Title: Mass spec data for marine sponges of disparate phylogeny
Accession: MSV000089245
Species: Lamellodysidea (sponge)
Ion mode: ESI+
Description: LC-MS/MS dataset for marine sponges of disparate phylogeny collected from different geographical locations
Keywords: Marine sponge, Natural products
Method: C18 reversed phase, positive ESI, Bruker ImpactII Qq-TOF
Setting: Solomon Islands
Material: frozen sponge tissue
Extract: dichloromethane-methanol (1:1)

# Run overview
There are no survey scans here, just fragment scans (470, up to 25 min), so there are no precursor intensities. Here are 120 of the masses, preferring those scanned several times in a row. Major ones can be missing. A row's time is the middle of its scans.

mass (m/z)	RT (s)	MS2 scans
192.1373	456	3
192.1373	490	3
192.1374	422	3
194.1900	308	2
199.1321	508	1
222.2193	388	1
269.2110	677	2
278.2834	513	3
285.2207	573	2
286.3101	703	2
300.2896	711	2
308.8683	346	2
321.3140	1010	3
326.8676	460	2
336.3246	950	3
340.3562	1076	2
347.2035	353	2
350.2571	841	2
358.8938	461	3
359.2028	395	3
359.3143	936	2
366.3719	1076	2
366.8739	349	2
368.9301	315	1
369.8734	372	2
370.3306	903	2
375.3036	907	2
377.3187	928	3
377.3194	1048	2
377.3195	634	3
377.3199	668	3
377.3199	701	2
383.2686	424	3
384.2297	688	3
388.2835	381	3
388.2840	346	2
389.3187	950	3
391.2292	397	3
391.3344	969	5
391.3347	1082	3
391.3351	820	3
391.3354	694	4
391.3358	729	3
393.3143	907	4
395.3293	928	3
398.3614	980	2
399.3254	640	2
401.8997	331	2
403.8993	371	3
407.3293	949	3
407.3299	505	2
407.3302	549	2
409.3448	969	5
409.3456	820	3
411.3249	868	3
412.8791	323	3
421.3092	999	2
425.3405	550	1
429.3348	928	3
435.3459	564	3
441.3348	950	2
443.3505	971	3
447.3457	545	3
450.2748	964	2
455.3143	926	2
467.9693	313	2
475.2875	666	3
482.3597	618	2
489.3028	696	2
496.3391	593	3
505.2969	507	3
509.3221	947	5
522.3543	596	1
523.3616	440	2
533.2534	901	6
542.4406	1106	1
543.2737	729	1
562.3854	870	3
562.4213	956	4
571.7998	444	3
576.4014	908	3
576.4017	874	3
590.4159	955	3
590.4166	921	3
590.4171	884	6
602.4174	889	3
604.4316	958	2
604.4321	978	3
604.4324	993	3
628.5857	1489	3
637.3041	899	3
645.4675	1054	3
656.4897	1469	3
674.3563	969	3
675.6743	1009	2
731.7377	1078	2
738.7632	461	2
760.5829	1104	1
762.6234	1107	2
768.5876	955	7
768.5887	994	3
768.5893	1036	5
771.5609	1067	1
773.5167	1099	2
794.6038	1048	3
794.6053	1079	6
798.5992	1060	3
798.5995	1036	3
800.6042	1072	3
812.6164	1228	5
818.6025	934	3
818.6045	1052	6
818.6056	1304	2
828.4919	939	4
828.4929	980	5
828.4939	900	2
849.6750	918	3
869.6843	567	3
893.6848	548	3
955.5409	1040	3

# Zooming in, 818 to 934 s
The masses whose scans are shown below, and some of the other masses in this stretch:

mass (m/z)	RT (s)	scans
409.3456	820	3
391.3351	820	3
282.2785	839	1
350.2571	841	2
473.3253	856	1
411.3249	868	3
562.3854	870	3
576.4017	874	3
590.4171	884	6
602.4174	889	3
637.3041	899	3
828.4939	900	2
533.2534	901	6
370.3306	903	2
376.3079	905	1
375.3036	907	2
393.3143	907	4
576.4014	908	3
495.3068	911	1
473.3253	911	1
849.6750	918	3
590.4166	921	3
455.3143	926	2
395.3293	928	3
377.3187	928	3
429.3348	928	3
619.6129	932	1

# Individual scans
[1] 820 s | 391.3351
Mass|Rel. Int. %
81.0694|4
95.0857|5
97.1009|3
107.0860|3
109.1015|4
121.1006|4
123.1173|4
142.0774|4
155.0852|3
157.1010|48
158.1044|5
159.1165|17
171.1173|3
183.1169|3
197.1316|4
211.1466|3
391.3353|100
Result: Best ion formula, uncertain: C29H43+. Another ion of the same compound would help confirm this.
Annotated peaks:
391.3353 precursor
211.1466 C16H19+ loss of C13H24
197.1316 C15H17+ loss of C14H26
183.1169 C14H15+
159.1165 C12H15+
157.1010 C12H13+
155.0852 C12H11+
123.1173 C9H15+
121.1006 C9H13+
109.1015 C8H13+
107.0860 C8H11+
97.1009 C7H13+
95.0857 C7H11+
81.0694 C6H9+

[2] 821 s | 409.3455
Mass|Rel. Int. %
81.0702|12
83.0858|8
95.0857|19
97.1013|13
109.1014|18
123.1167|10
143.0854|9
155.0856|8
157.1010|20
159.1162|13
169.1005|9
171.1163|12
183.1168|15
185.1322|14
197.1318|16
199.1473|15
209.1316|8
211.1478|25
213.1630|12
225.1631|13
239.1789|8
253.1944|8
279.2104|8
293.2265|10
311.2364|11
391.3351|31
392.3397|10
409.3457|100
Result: Best ion formula, uncertain: C29H45O+. Class: Steroids and steroid derivatives.
Annotated peaks:
409.3457 precursor
391.3351 C29H43+ loss of H2O
311.2364 C22H31O+ loss of C7H14
293.2265 C22H29+ loss of C7H16O
279.2104 C21H27+ loss of C8H18O
253.1944 C19H25+ loss of C10H20O
239.1789 C18H23+ loss of C11H22O
225.1631 C17H21+ loss of C12H24O
213.1630 C16H21+ loss of C13H24O
211.1478 C16H19+ loss of C13H26O
209.1316 C16H17+
199.1473 C15H19+
197.1318 C15H17+
185.1322 C14H17+
183.1168 C14H15+
171.1163 C13H15+
169.1005 C13H13+
159.1162 C12H15+
157.1010 C12H13+
155.0856 C12H11+
143.0854 C11H11+
123.1167 C9H15+
109.1014 C8H13+
97.1013 C7H13+
95.0857 C7H11+
83.0858 C6H11+
81.0702 C6H9+

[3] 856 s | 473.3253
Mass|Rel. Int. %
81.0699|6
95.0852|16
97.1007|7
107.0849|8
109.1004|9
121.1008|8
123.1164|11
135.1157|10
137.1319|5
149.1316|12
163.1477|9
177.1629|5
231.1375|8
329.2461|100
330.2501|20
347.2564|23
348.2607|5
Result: Ion formula C29H45O5+; adduct and structure open. Class: Prenol lipids.
Annotated peaks:
347.2564 C22H35O3+ loss of C7H10O2
329.2461 C22H33O2+ loss of C7H12O3
231.1375 C15H19O2+
177.1629 C13H21+
163.1477 C12H19+
149.1316 C11H17+
137.1319 C10H17+
135.1157 C10H15+
123.1164 C9H15+
121.1008 C9H13+
109.1004 C8H13+
107.0849 C8H11+
97.1007 C7H13+
95.0852 C7H11+
81.0699 C6H9+

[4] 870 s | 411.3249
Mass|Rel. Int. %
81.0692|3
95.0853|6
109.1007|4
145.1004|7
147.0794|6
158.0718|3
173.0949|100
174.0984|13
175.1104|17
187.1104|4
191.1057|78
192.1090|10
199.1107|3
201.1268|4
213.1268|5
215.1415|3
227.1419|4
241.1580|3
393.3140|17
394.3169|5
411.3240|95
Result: C28H43O2+; most likely C28H42O2 as [M+H]+. No structure assigned. Class: Steroids and steroid derivatives.
Structure candidates, most likely first:
C=C(CCC(C)C1CCC2C3=C(CCC21C)C1(C)CCC(O)CC1=CC3=O)C(C)C as [M+H]+ (in silico), p=0.18
Ergosterol peroxide, CC(C)C(C)C=CC(C)C1CCC2C1(C)CCC1C23C=CC2(CC(O)CCC12C)OO3 as [M+H-H2O]+, p=0.13
something else, p=0.69
Annotated peaks:
411.3240 precursor
393.3140 C28H41O+ loss of H2O
213.1268 C15H17O+ loss of C13H26O
191.1057 C12H15O2+
175.1104 C12H15O+
173.0949 C12H13O+
147.0794 C10H11O+
145.1004 C11H13+
95.0853 C7H11+

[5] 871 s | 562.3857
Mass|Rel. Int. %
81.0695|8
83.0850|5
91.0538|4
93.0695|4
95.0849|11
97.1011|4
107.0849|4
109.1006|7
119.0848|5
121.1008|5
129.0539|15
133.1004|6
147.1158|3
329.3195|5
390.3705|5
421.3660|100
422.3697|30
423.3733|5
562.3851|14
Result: Level 3: LPE 24:2 | C29H56NO7P | [M+H]+. Double-bond position and branching are not determined.
Annotated peaks:
562.3851 precursor
421.3660 C27H49O3+ loss of C2H8NO4P
390.3705 C26H48NO+ loss of C3H9O6P
329.3195 C24H41+
133.1004 C10H13+
129.0539 C6H9O3+
121.1008 C9H13+
119.0848 C9H11+
109.1006 C8H13+
107.0849 C8H11+
95.0849 C7H11+
83.0850 C6H11+
81.0695 C6H9+

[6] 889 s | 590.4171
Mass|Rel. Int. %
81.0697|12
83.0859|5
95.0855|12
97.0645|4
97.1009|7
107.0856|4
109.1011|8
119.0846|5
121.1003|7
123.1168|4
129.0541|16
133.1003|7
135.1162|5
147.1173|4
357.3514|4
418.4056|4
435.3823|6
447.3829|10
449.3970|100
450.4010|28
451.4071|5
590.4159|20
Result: Ion formula C31H61NO7P+; adduct and structure open. Class: Glycerophospholipids.
Annotated peaks:
590.4159 precursor
449.3970 C29H53O3+ loss of C2H8NO4P
447.3829 C29H51O3+
435.3823 C28H51O3+ loss of C3H10NO4P
357.3514 C26H45+
135.1162 C10H15+
133.1003 C10H13+
129.0541 C6H9O3+
123.1168 C9H15+
121.1003 C9H13+
119.0846 C9H11+
109.1011 C8H13+
97.1009 C7H13+
95.0855 C7H11+
83.0859 C6H11+
81.0697 C6H9+

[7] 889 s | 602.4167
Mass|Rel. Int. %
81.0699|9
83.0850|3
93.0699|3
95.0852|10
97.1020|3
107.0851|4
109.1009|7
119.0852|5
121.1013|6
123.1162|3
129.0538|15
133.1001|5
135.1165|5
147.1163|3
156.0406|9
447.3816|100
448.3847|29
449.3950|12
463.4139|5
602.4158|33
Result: Fragments with one fitting formula: 121.1013 C9H13+, 109.1009 C8H13+, 95.0852 C7H11+, 81.0699 C6H9+. Formula: undetermined. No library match.

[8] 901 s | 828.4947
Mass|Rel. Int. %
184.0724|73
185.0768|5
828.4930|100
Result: Best ion formula, uncertain: C41H76NNaO12P+. Another ion of the same compound would help confirm this.

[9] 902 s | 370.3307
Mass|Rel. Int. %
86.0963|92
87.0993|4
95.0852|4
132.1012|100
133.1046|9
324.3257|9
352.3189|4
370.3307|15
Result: C22H44NO3+; most likely C22H43NO3 as [M+H]+. No structure assigned. Class: Carboxylic acids and derivatives.
Annotated peaks:
370.3307 precursor
324.3257 C21H42NO+ loss of CH2O2
132.1012 C6H14NO2+
86.0963 C5H12N+

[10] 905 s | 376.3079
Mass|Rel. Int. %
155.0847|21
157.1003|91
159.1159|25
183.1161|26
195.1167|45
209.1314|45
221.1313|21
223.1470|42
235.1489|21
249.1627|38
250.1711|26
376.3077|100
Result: Best ion formula, uncertain: C28H39+. The selected precursor is its M+1 isotope peak.

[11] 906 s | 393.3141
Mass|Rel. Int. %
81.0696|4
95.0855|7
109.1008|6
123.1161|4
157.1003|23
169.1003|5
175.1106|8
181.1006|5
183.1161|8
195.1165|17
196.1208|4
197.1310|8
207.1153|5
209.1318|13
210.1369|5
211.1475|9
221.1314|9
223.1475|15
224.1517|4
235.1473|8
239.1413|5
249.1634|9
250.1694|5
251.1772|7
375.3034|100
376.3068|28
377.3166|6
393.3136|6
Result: Best ion formula, uncertain: C28H41O+.
Annotated peaks:
393.3136 precursor
375.3034 C28H39+ loss of H2O
249.1634 C19H21+ loss of C9H20O
239.1413 C17H19O+ loss of C11H22
235.1473 C18H19+ loss of C10H22O
223.1475 C17H19+ loss of C11H22O
221.1314 C17H17+ loss of C11H24O
211.1475 C16H19+ loss of C12H22O
209.1318 C16H17+ loss of C12H24O
207.1153 C16H15+ loss of C12H26O
197.1310 C15H17+ loss of C13H24O
195.1165 C15H15+ loss of C13H26O
183.1161 C14H15+
181.1006 C14H13+
175.1106 C12H15O+
169.1003 C13H13+
157.1003 C12H13+
123.1161 C9H15+
109.1008 C8H13+
95.0855 C7H11+
81.0696 C6H9+

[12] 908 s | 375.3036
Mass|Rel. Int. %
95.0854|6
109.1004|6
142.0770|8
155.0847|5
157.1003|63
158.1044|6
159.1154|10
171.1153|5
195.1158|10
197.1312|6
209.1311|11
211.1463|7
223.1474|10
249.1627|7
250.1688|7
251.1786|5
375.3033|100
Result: Ion formula C28H39+; adduct and structure open.
Annotated peaks:
375.3033 precursor
251.1786 C19H23+ loss of C9H16
249.1627 C19H21+ loss of C9H18
223.1474 C17H19+ loss of C11H20
211.1463 C16H19+ loss of C12H20
209.1311 C16H17+ loss of C12H22
197.1312 C15H17+ loss of C13H22
195.1158 C15H15+ loss of C13H24
159.1154 C12H15+
157.1003 C12H13+
155.0847 C12H11+
142.0770 C11H10+•
109.1004 C8H13+
95.0854 C7H11+

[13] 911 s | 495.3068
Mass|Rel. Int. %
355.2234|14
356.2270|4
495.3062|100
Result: C29H44NaO5+; most likely C29H44O5 as [M+Na]+. No structure assigned. Class: Steroids and steroid derivatives.
Annotated peaks:
495.3062 precursor
355.2234 C21H32NaO3+ loss of C8H12O2

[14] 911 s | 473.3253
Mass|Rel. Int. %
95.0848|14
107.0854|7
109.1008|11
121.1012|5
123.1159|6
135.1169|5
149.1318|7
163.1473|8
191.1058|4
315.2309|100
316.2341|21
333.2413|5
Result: Elutes with scan 13, and together they fit one molecule, C29H44O5, as [M+Na]+ there and [M+H]+ here. So this ion is probably C29H45O5+.
Annotated peaks:
333.2413 C21H33O3+ loss of C8H12O2
315.2309 C21H31O2+ loss of C8H14O3
191.1058 C12H15O2+
163.1473 C12H19+
149.1318 C11H17+
135.1169 C10H15+
123.1159 C9H15+
121.1012 C9H13+
109.1008 C8H13+
107.0854 C8H11+
95.0848 C7H11+

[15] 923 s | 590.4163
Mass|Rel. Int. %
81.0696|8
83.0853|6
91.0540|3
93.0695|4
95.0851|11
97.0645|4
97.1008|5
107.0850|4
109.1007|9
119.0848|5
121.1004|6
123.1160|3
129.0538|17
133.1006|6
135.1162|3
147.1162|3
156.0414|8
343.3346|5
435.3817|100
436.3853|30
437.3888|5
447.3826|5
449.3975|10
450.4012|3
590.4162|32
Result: Ion formula C31H61NO7P+; adduct and structure open. Class: Glycerophospholipids.
Annotated peaks:
590.4162 precursor
449.3975 C29H53O3+ loss of C2H8NO4P
447.3826 C29H51O3+
435.3817 C28H51O3+ loss of C3H10NO4P
343.3346 C25H43+
156.0414 C3H11NO4P+
133.1006 C10H13+
129.0538 C6H9O3+
121.1004 C9H13+
119.0848 C9H11+
109.1007 C8H13+
97.1008 C7H13+
95.0851 C7H11+
83.0853 C6H11+
81.0696 C6H9+

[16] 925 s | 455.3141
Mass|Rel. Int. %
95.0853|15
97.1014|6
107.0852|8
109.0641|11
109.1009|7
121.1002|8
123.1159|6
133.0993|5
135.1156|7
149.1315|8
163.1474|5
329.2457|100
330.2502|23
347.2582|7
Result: Best ion formula, uncertain: C29H43O4+.
Annotated peaks:
347.2582 C22H35O3+ loss of C7H8O
329.2457 C22H33O2+ loss of C7H10O2
163.1474 C12H19+
149.1315 C11H17+
135.1156 C10H15+
123.1159 C9H15+
121.1002 C9H13+
109.1009 C8H13+
109.0641 C7H9O+
107.0852 C8H11+
97.1014 C7H13+
95.0853 C7H11+

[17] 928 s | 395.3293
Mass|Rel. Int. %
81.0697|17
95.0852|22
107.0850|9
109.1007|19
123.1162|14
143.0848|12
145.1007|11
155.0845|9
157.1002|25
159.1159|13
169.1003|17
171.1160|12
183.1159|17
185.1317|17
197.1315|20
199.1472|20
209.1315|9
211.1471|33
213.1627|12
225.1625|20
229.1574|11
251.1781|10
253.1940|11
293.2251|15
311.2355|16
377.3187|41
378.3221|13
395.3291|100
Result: Level 3: related to the [M+H]+ ion of Ergosterol, CC(C)C(C)C=CC(C)C1CCC2C3=CC=C4CC(O)CCC4(C)C3CCC21C, with -H2 (-2.0157 Da). So [M+H]+ of C28H42O. Most simply two fewer hydrogens (one more ring or double bond), position undetermined. The link is tentative.
Annotated peaks:
395.3291 precursor
377.3187 C28H41+ loss of H2O
311.2355 C22H31O+ loss of C6H12
293.2251 C22H29+ loss of C6H14O
253.1940 C19H25+ loss of C9H18O
251.1781 C19H23+ loss of C9H20O
229.1574 C16H21O+ loss of C12H22
225.1625 C17H21+ loss of C11H22O
213.1627 C16H21+ loss of C12H22O
211.1471 C16H19+ loss of C12H24O
209.1315 C16H17+ loss of C12H26O
199.1472 C15H19+ loss of C13H24O
197.1315 C15H17+ loss of C13H26O
185.1317 C14H17+
183.1159 C14H15+
171.1160 C13H15+
169.1003 C13H13+
159.1159 C12H15+
157.1002 C12H13+
155.0845 C12H11+
145.1007 C11H13+
143.0848 C11H11+
123.1162 C9H15+
109.1007 C8H13+
107.0850 C8H11+
95.0852 C7H11+
81.0697 C6H9+

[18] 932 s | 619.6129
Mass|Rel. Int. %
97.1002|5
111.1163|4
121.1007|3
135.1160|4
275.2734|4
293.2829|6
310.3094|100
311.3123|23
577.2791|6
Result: Ion formula C40H79N2O2+; adduct and structure open.
Annotated peaks:
310.3094 C20H40NO+
293.2829 C20H37O+
97.1002 C7H13+

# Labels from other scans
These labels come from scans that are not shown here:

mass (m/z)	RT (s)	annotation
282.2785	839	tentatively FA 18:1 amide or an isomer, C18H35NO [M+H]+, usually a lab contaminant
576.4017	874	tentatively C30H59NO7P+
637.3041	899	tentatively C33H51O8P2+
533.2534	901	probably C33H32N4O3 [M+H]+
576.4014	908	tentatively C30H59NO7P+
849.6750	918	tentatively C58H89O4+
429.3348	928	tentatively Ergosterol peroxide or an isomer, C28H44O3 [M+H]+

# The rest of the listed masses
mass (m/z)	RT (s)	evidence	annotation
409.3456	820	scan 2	tentatively C29H45O+
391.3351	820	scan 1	tentatively C29H43+
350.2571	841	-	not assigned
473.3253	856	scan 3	C29H45O5+
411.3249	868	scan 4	probably C28H42O2 [M+H]+
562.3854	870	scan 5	LPE 24:2, C29H56NO7P [M+H]+
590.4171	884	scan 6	C31H61NO7P+
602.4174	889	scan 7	not assigned
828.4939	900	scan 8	tentatively C41H76NNaO12P+
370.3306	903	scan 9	probably C22H43NO3 [M+H]+
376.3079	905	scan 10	perhaps an isotope peak of C28H39+
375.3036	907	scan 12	C28H39+
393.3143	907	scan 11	tentatively C28H41O+
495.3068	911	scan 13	probably C29H44O5 [M+Na]+
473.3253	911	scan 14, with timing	probably [M+H]+ of the molecule that gives 495.3068 (C29H44O5)
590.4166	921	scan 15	C31H61NO7P+
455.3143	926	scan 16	tentatively C29H43O4+
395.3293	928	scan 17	probably C28H42O [M+H]+
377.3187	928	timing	probably [M+H-H2O]+ of the molecule that gives 395.3293 (C28H42O)
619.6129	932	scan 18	C40H79N2O2+

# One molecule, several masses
- At 911 s, 2 masses probably come from one molecule, C29H44O5: 495.3068 [M+Na]+ and 473.3253 [M+H]+.
- At 928 s, 2 masses probably come from one molecule, C28H42O: 395.3293 [M+H]+ and 377.3187 [M+H-H2O]+.